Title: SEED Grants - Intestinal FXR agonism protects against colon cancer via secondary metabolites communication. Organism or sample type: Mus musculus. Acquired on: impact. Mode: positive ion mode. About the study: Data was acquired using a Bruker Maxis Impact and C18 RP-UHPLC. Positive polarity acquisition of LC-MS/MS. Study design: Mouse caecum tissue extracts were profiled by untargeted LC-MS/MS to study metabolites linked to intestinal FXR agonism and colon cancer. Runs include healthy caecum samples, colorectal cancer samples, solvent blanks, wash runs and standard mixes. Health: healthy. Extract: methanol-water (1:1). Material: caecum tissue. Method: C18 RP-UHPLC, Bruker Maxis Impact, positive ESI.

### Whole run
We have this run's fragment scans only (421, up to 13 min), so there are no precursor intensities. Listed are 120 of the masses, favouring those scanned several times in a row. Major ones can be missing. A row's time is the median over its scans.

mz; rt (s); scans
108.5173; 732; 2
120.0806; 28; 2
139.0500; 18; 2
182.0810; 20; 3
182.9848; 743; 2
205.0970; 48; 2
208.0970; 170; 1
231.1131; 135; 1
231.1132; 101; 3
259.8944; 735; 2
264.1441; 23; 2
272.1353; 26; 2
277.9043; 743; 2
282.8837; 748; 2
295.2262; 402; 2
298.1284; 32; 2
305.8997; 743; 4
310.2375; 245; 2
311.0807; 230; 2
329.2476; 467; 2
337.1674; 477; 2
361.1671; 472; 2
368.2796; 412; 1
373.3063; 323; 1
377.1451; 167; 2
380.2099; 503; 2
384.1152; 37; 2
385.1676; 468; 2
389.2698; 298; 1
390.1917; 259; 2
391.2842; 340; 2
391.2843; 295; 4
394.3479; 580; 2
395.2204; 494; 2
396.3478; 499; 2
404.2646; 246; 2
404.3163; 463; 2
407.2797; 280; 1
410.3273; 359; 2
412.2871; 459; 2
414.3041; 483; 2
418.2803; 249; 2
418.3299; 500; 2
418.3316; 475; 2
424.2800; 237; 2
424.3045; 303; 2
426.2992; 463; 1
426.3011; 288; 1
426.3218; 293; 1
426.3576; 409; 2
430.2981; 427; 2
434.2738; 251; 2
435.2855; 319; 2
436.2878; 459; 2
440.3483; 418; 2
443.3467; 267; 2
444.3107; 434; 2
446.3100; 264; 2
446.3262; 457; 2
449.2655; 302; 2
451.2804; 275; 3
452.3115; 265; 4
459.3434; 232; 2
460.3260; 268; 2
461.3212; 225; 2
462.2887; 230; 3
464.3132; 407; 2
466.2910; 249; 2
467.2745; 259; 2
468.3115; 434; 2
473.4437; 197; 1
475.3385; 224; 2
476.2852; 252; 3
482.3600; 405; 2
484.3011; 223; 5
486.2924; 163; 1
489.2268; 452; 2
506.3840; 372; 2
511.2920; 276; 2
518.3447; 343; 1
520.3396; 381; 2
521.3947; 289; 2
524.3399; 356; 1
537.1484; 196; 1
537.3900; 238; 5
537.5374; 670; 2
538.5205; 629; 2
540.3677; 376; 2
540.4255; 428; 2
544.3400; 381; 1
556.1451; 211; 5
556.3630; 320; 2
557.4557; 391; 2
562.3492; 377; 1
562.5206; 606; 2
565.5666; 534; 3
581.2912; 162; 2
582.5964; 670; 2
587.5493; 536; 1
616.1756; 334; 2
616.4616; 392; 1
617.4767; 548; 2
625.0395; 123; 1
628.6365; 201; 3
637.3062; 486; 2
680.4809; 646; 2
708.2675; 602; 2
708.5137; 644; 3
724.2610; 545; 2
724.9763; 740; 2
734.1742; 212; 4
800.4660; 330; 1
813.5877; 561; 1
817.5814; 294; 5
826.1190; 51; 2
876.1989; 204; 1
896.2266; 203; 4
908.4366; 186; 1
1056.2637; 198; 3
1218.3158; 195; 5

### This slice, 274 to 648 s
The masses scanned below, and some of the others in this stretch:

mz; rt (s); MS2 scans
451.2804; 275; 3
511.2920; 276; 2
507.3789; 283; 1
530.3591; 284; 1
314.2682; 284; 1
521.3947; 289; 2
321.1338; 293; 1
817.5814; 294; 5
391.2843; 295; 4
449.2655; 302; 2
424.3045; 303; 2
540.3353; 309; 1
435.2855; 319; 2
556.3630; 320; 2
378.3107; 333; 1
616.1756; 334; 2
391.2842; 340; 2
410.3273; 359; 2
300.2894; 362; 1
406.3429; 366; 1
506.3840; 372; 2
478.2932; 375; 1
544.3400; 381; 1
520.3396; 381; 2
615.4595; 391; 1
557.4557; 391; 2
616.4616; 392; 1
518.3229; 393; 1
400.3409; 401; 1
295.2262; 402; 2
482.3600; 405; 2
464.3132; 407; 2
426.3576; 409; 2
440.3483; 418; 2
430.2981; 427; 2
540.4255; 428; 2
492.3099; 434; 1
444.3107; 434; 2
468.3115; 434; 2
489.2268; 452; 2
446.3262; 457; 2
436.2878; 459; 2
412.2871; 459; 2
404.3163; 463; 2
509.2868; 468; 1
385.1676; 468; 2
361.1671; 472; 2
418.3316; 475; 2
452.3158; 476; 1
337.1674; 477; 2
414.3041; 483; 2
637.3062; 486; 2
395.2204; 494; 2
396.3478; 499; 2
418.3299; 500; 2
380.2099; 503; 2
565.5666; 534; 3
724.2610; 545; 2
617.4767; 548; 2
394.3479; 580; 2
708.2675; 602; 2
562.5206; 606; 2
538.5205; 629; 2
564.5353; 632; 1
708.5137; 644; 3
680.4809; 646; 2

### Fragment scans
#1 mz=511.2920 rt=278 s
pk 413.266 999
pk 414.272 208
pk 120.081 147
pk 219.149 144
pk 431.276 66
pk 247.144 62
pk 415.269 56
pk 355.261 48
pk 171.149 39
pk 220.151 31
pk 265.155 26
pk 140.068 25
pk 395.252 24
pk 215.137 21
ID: Ion C28H39N4O5+, likely [M+H]+ of C28H38N4O5; structure open. Estimated probability 0.89. Likely class: Polypeptides. This scan alone may not settle the call.
Ranked candidates for C28H38N4O5 [M+H]+: CC(C)C(N)C(=O)NC(Cc1ccccc1)C(=O)NC(Cc1ccccc1)C(=O)NC(C(=O)O)C(C)C (in silico) (0.16) | Bilaid A, CC(C)C(NC(=O)C(N)Cc1ccccc1)C(=O)NC(C(=O)NC(Cc1ccccc1)C(=O)O)C(C)C (0.04) | not listed (0.80)
Peaks: 413.266 C24H35N3O3+• | 247.144 C14H19N2O2+ | 219.149 C13H19N2O+ | 120.081 C8H10N+

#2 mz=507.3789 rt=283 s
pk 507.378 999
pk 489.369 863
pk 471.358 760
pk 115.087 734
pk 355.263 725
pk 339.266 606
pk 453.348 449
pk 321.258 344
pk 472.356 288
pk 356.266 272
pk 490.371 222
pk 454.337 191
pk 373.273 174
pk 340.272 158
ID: Ion C29H51N2O5+, likely [M+H]+ of C29H50N2O5; structure open. Estimated probability 0.94.
Ranked candidates for C29H50N2O5 [M+H]+: CC(CCC(=O)NC(CCCN)C(=O)O)C1CCC2C3C(O)CC4CCCCC4(C)C3CC(O)C12C (in silico) (0.05) | Ornithine-DCA, CC(CCC(=O)NC(CCCN)C(=O)O)C1CCC2C3CCC4CC(O)CCC4(C)C3CC(O)C12C (in silico) (0.05) | CC(CCC(=O)NCCCC(N)C(=O)O)C1CCC2C3CCC4CC(O)CCC4(C)C3CC(O)C12C (in silico) (0.03) | not listed (0.87)
Peaks: 507.378 C29H51N2O5+ (precursor) | 489.369 C29H49N2O4+ loss of H2O | 471.358 C29H47N2O3+ loss of 2 H2O | 453.348 C29H45N2O2+ loss of 3 H2O | 373.273 C24H37O3+ loss of C5H14N2O2 | 115.087 C5H11N2O+

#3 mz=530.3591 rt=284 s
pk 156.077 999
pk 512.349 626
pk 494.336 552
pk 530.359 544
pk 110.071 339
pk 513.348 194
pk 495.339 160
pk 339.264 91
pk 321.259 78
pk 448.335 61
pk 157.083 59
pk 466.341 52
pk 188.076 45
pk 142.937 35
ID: [M+H]+, C30H47N3O5, CC(CCC(=O)NC(Cc1c[nH]cn1)C(=O)O)C1CCC2C3CCC4CC(O)CCC4(C)C3CC(O)C12C, His-DCA [level 2] Could also be His-CDCA (CC(CCC(=O)NC(Cc1c[nH]cn1)C(=O)O)C1CCC2C3C(O)CC4CC(O)CCC4(C)C3CCC12C).
Peaks: 530.359 C30H48N3O5+ (precursor) | 512.349 C30H46N3O4+ loss of H2O | 494.336 C30H44N3O3+ loss of 2 H2O | 466.341 C29H44N3O2+ loss of CH2O2 + H2O | 156.077 C6H10N3O2+ | 110.071 C5H8N3+

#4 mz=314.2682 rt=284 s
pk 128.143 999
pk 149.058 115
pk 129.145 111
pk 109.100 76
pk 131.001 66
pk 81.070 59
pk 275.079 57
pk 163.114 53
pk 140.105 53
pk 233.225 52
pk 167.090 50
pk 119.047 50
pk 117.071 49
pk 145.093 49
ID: Tentative composition C18H36NO3+. Estimated probability 0.84.
Peaks: 233.225 C17H29+ | 128.143 C8H18N+ loss of C10H18O3 | 117.071 C9H9+ | 81.070 C6H9+

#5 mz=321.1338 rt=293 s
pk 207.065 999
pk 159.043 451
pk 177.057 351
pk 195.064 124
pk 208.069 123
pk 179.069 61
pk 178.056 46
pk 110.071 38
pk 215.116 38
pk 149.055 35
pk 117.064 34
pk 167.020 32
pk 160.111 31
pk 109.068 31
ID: Tentatively mycophenolic acid, COc1c(C)c2c(c(O)c1CC=C(C)CCC(=O)O)C(=O)OC2 (C17H20O6, [M+H]+). This scan alone may not settle the call. Estimated probability 0.56.
Ranked candidates for C17H20O6 [M+H]+: mycophenolic acid, COc1c(C)c2c(c(O)c1CC=C(C)CCC(=O)O)C(=O)OC2 (0.56) | COc1c(C)c2c(c(O)c1CC=C(C)CCC(=O)O)CC(=O)O2 (0.03) | not listed (0.41)
Peaks: 207.065 C11H11O4+ loss of C6H10O2 | 159.043 C10H7O2+ loss of C7H14O4

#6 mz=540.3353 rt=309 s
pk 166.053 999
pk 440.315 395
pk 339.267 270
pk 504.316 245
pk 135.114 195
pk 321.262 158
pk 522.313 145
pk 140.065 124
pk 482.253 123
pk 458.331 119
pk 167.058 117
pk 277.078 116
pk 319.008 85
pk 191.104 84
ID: Ion formula C29H50NO6S+; adduct and structure open. Estimated probability 0.95. Likely class: Steroids and steroid derivatives.
Peaks: 440.315 C28H42NO3+ | 339.267 C24H35O+ | 321.262 C17H37O5+ | 166.053 C5H12NO3S+

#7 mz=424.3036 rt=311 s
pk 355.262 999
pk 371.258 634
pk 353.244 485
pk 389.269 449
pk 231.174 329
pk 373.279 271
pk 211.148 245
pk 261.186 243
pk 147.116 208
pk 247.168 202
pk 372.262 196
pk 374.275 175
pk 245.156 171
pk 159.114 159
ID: Ion formula C24H42NO5+; adduct and structure open. This scan alone may not settle the call.

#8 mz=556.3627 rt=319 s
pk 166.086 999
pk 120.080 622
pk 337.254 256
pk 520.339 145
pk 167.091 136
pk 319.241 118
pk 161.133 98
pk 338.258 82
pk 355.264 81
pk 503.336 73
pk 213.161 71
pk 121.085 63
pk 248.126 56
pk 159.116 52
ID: [M+H]+ of C33H49NO6: Phe-CA, CC(CCC(=O)NC(Cc1ccccc1)C(=O)O)C1CCC2C3C(O)CC4CC(O)CCC4(C)C3CC(O)C12C, or an isomer much like it. Estimated probability 0.91. Likely class: Steroids and steroid derivatives.
Peaks: 503.336 C30H47O6+ loss of C3H3N | 355.264 C24H35O2+ | 319.241 C24H31+ | 166.086 C9H12NO2+ | 161.133 C12H17+ | 159.116 C12H15+ | 120.080 C8H10N+

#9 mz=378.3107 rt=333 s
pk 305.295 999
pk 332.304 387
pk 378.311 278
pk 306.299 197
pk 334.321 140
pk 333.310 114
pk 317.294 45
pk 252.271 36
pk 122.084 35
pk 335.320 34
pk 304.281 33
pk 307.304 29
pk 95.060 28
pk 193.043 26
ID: Ion C22H40N3O2+, likely [M+H]+ of C22H39N3O2; structure open. Estimated probability 0.94. Likely class: Carboxylic acids and derivatives.
Ranked candidates for C22H39N3O2 [M+H]+: CCCCCCCCCCCCCCCC1NC(C(=O)O)Cc2[nH]cnc21 (in silico) (0.19) | not listed (0.81)
Peaks: 378.311 C22H40N3O2+ (precursor) | 334.321 C21H40N3+ loss of CO2 | 332.304 C21H38N3+ loss of CH2O2 | 317.294 C21H37N2+ loss of CH3NO2 | 305.295 C20H37N2+ loss of C2H3NO2

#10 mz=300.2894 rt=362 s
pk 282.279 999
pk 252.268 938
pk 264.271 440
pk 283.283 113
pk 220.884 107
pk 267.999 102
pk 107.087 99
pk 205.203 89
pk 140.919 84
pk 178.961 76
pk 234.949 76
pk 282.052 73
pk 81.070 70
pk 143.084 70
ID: Ion formula C18H38NO2+; adduct and structure open. Estimated probability 1.00.
Peaks: 282.279 C18H36NO+ loss of H2O | 252.268 C17H34N+ loss of CH4O2 | 81.070 C6H9+

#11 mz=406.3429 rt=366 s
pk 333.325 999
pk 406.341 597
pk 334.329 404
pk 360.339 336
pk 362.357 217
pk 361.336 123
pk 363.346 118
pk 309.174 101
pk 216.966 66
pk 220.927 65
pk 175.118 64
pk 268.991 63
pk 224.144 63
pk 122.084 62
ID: Tentative composition C24H44N3O2+.

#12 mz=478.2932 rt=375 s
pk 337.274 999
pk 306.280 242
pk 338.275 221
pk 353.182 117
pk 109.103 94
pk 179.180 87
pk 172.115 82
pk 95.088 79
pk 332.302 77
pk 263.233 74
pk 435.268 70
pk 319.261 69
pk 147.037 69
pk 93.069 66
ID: [M+H]+ of LPE 18:2, C23H44NO7P (rule-based lipid annotation).
Peaks: 337.274 C21H37O3+ loss of C2H8NO4P | 306.280 C20H36NO+ loss of C3H9O6P | 179.180 C13H23+ | 93.069 C7H9+

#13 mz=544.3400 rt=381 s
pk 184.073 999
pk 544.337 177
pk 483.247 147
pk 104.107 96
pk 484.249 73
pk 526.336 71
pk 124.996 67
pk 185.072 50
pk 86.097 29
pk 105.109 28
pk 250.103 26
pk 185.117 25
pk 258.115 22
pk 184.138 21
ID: Level 3: LPC 20:4 | C28H50NO7P | [M+H]+.
Peaks: 544.337 C28H51NO7P+ (precursor) | 184.073 C5H15NO4P+ | 104.107 C5H14NO+

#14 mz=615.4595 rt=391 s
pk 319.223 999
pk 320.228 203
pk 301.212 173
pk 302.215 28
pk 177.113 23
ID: Ion formula C36H64NaO6+; adduct and structure open. Estimated probability 0.96. Likely class: Fatty Acyls.
Peaks: 319.223 C18H32NaO3+ | 301.212 C18H30NaO2+

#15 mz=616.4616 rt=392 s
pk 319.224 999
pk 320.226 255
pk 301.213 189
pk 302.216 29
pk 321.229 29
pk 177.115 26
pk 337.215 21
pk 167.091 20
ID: Ion formula C36H64NaO6+; adduct and structure open. The selected precursor is its M+1 isotope peak. Estimated probability 0.92.

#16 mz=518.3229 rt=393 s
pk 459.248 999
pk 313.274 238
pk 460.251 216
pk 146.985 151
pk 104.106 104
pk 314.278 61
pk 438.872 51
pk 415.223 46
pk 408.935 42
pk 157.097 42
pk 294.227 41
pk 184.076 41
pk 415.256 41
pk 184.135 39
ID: Lipid LPC 16:0 (C24H50NO7P, [M+Na]+); chains and positions are not fixed. Estimated probability 0.91.
Peaks: 459.248 C21H41NaO7P+ loss of C3H9N | 313.274 C19H37O3+ | 184.076 C12H10NO+ | 104.106 C5H14NO+

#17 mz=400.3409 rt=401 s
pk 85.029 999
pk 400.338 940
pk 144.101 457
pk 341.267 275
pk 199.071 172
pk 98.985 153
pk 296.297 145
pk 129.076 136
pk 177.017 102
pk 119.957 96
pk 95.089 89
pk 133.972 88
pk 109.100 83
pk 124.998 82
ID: acylcarnitine; CAR 16:0; C23H45NO4; [M+H]+.
Peaks: 400.338 C23H46NO4+ (precursor) | 144.101 C7H14NO2+ | 109.100 C8H13+ | 85.029 C4H5O2+

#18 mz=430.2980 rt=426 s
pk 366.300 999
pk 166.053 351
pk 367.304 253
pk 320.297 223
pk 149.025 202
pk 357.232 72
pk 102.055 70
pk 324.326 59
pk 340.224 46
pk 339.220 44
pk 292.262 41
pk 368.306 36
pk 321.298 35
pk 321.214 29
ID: Ion C23H44NO4S+, likely [M+H]+ of C23H43NO4S; structure open. Estimated probability 0.97.
Peaks: 366.300 C22H40NO3+ loss of CH4OS | 324.326 C21H42NO+ loss of C2H2O3S | 166.053 C5H12NO3S+ | 102.055 C4H8NO2+

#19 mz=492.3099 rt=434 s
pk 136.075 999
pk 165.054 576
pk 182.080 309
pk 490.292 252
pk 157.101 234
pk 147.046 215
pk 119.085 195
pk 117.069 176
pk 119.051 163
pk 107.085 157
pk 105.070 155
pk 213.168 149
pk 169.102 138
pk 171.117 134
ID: Ion C31H42NO4+, likely [M+H]+ of C31H41NO4; structure open. This scan alone may not settle the call. Estimated probability 0.74.
Peaks: 171.117 C13H15+ | 169.102 C13H13+ | 165.054 C9H9O3+ | 157.101 C12H13+ | 136.075 C8H10NO+ | 119.085 C9H11+ | 117.069 C9H9+ | 107.085 C8H11+ | 105.070 C8H9+

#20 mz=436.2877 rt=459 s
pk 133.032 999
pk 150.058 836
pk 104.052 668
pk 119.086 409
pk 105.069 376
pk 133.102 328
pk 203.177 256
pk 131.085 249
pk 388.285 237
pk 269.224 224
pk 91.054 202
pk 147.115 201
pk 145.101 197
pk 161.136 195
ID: Ion C25H42NO3S+, likely [M+H]+ of C25H41NO3S; structure open. Estimated probability 0.99. Likely class: Carboxylic acids and derivatives.
Peaks: 388.285 C24H38NO3+ loss of CH4S | 161.136 C9H21S+ | 150.058 C5H12NO2S+ | 145.101 C11H13+ | 133.032 C5H9O2S+ | 131.085 C10H11+ | 119.086 C9H11+ | 105.069 C8H9+ | 104.052 C4H10NS+ | 91.054 C7H7+

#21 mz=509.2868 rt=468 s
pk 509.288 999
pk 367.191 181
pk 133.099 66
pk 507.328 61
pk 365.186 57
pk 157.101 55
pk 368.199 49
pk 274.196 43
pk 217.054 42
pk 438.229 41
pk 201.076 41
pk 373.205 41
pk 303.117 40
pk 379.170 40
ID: Ion formula C29H42NaO6+; adduct and structure open. Another ion of the same compound would help confirm this.

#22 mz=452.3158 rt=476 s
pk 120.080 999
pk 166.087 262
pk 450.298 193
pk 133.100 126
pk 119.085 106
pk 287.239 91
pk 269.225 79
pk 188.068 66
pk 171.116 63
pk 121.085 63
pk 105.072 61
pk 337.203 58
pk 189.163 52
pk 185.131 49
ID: C29H41NO3, seen as [M+H]+: FA 20:4 amide of phenylalanine. Compound class: N-acyl amide.
Peaks: 269.225 C20H29+ loss of C9H13NO3 | 171.116 C13H15+ | 166.087 C9H12NO2+ | 120.080 C8H10N+ | 119.085 C9H11+

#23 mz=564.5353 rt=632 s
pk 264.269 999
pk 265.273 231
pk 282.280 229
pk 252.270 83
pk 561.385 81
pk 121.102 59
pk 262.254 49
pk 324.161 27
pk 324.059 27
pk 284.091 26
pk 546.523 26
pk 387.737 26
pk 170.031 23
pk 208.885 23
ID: ceramide; Cer 18:1;O2/18:1; C36H69NO3; [M+H]+.
Peaks: 282.280 C18H36NO+ | 121.102 C9H13+

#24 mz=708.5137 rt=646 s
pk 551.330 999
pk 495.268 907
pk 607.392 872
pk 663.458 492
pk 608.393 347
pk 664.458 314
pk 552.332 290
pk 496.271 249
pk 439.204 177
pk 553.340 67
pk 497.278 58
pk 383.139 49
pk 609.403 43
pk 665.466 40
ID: Ranked ion formulas (unconfirmed): C51H66NO+ 0.22.

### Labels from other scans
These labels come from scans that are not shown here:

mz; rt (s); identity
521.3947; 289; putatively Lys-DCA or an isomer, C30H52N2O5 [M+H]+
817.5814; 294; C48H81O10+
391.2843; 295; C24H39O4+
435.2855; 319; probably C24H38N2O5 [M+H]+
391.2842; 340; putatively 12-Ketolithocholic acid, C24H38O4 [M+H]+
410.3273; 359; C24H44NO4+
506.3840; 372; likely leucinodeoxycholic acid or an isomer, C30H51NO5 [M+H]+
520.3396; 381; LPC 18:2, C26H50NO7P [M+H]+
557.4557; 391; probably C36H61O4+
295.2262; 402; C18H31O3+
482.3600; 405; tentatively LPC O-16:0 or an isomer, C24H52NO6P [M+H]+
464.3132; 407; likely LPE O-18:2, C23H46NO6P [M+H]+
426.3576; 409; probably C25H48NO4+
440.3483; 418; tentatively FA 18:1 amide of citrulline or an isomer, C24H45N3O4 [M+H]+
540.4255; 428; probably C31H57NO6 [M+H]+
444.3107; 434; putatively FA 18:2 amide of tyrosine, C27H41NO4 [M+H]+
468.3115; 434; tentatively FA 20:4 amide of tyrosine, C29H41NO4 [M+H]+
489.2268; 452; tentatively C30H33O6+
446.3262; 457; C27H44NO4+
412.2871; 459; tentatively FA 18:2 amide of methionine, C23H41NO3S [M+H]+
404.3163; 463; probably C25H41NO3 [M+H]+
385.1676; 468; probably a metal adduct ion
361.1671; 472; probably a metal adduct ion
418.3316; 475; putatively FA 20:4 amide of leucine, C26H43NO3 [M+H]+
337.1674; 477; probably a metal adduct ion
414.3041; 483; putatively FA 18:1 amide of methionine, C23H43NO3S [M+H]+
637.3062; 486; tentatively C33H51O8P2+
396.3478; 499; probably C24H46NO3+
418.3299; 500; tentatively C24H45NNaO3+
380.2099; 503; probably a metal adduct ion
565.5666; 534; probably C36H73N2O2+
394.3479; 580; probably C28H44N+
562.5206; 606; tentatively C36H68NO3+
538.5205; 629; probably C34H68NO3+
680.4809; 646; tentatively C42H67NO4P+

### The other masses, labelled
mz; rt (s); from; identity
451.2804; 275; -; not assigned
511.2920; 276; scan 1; probably C28H38N4O5 [M+H]+
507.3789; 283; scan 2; probably C29H50N2O5 [M+H]+
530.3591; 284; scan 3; putatively His-DCA or an isomer, C30H47N3O5 [M+H]+
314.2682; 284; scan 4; tentatively C18H36NO3+
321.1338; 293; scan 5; tentatively mycophenolic acid, C17H20O6 [M+H]+
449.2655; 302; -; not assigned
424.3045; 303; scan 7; probably C24H42NO5+
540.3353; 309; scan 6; C29H50NO6S+
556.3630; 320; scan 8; Phe-CA or an isomer, C33H49NO6 [M+H]+
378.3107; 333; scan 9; probably C22H39N3O2 [M+H]+
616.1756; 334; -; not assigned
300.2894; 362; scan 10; C18H38NO2+
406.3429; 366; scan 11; tentatively C24H44N3O2+
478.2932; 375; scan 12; LPE 18:2, C23H44NO7P [M+H]+
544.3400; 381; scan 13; LPC 20:4, C28H50NO7P [M+H]+
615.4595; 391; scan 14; C36H64NaO6+
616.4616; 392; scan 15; perhaps an isotope peak of C36H64NaO6+
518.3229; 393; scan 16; LPC 16:0, C24H50NO7P [M+Na]+
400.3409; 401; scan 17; CAR 16:0, C23H45NO4 [M+H]+
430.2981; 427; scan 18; probably C23H43NO4S [M+H]+
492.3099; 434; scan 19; probably C31H41NO4 [M+H]+
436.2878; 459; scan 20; probably C25H41NO3S [M+H]+
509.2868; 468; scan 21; probably C29H42NaO6+
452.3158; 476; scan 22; putatively FA 20:4 amide of phenylalanine, C29H41NO3 [M+H]+
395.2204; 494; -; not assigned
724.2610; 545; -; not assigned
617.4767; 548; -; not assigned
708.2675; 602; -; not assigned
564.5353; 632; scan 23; Cer 18:1;O2/18:1, C36H69NO3 [M+H]+
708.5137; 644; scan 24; not assigned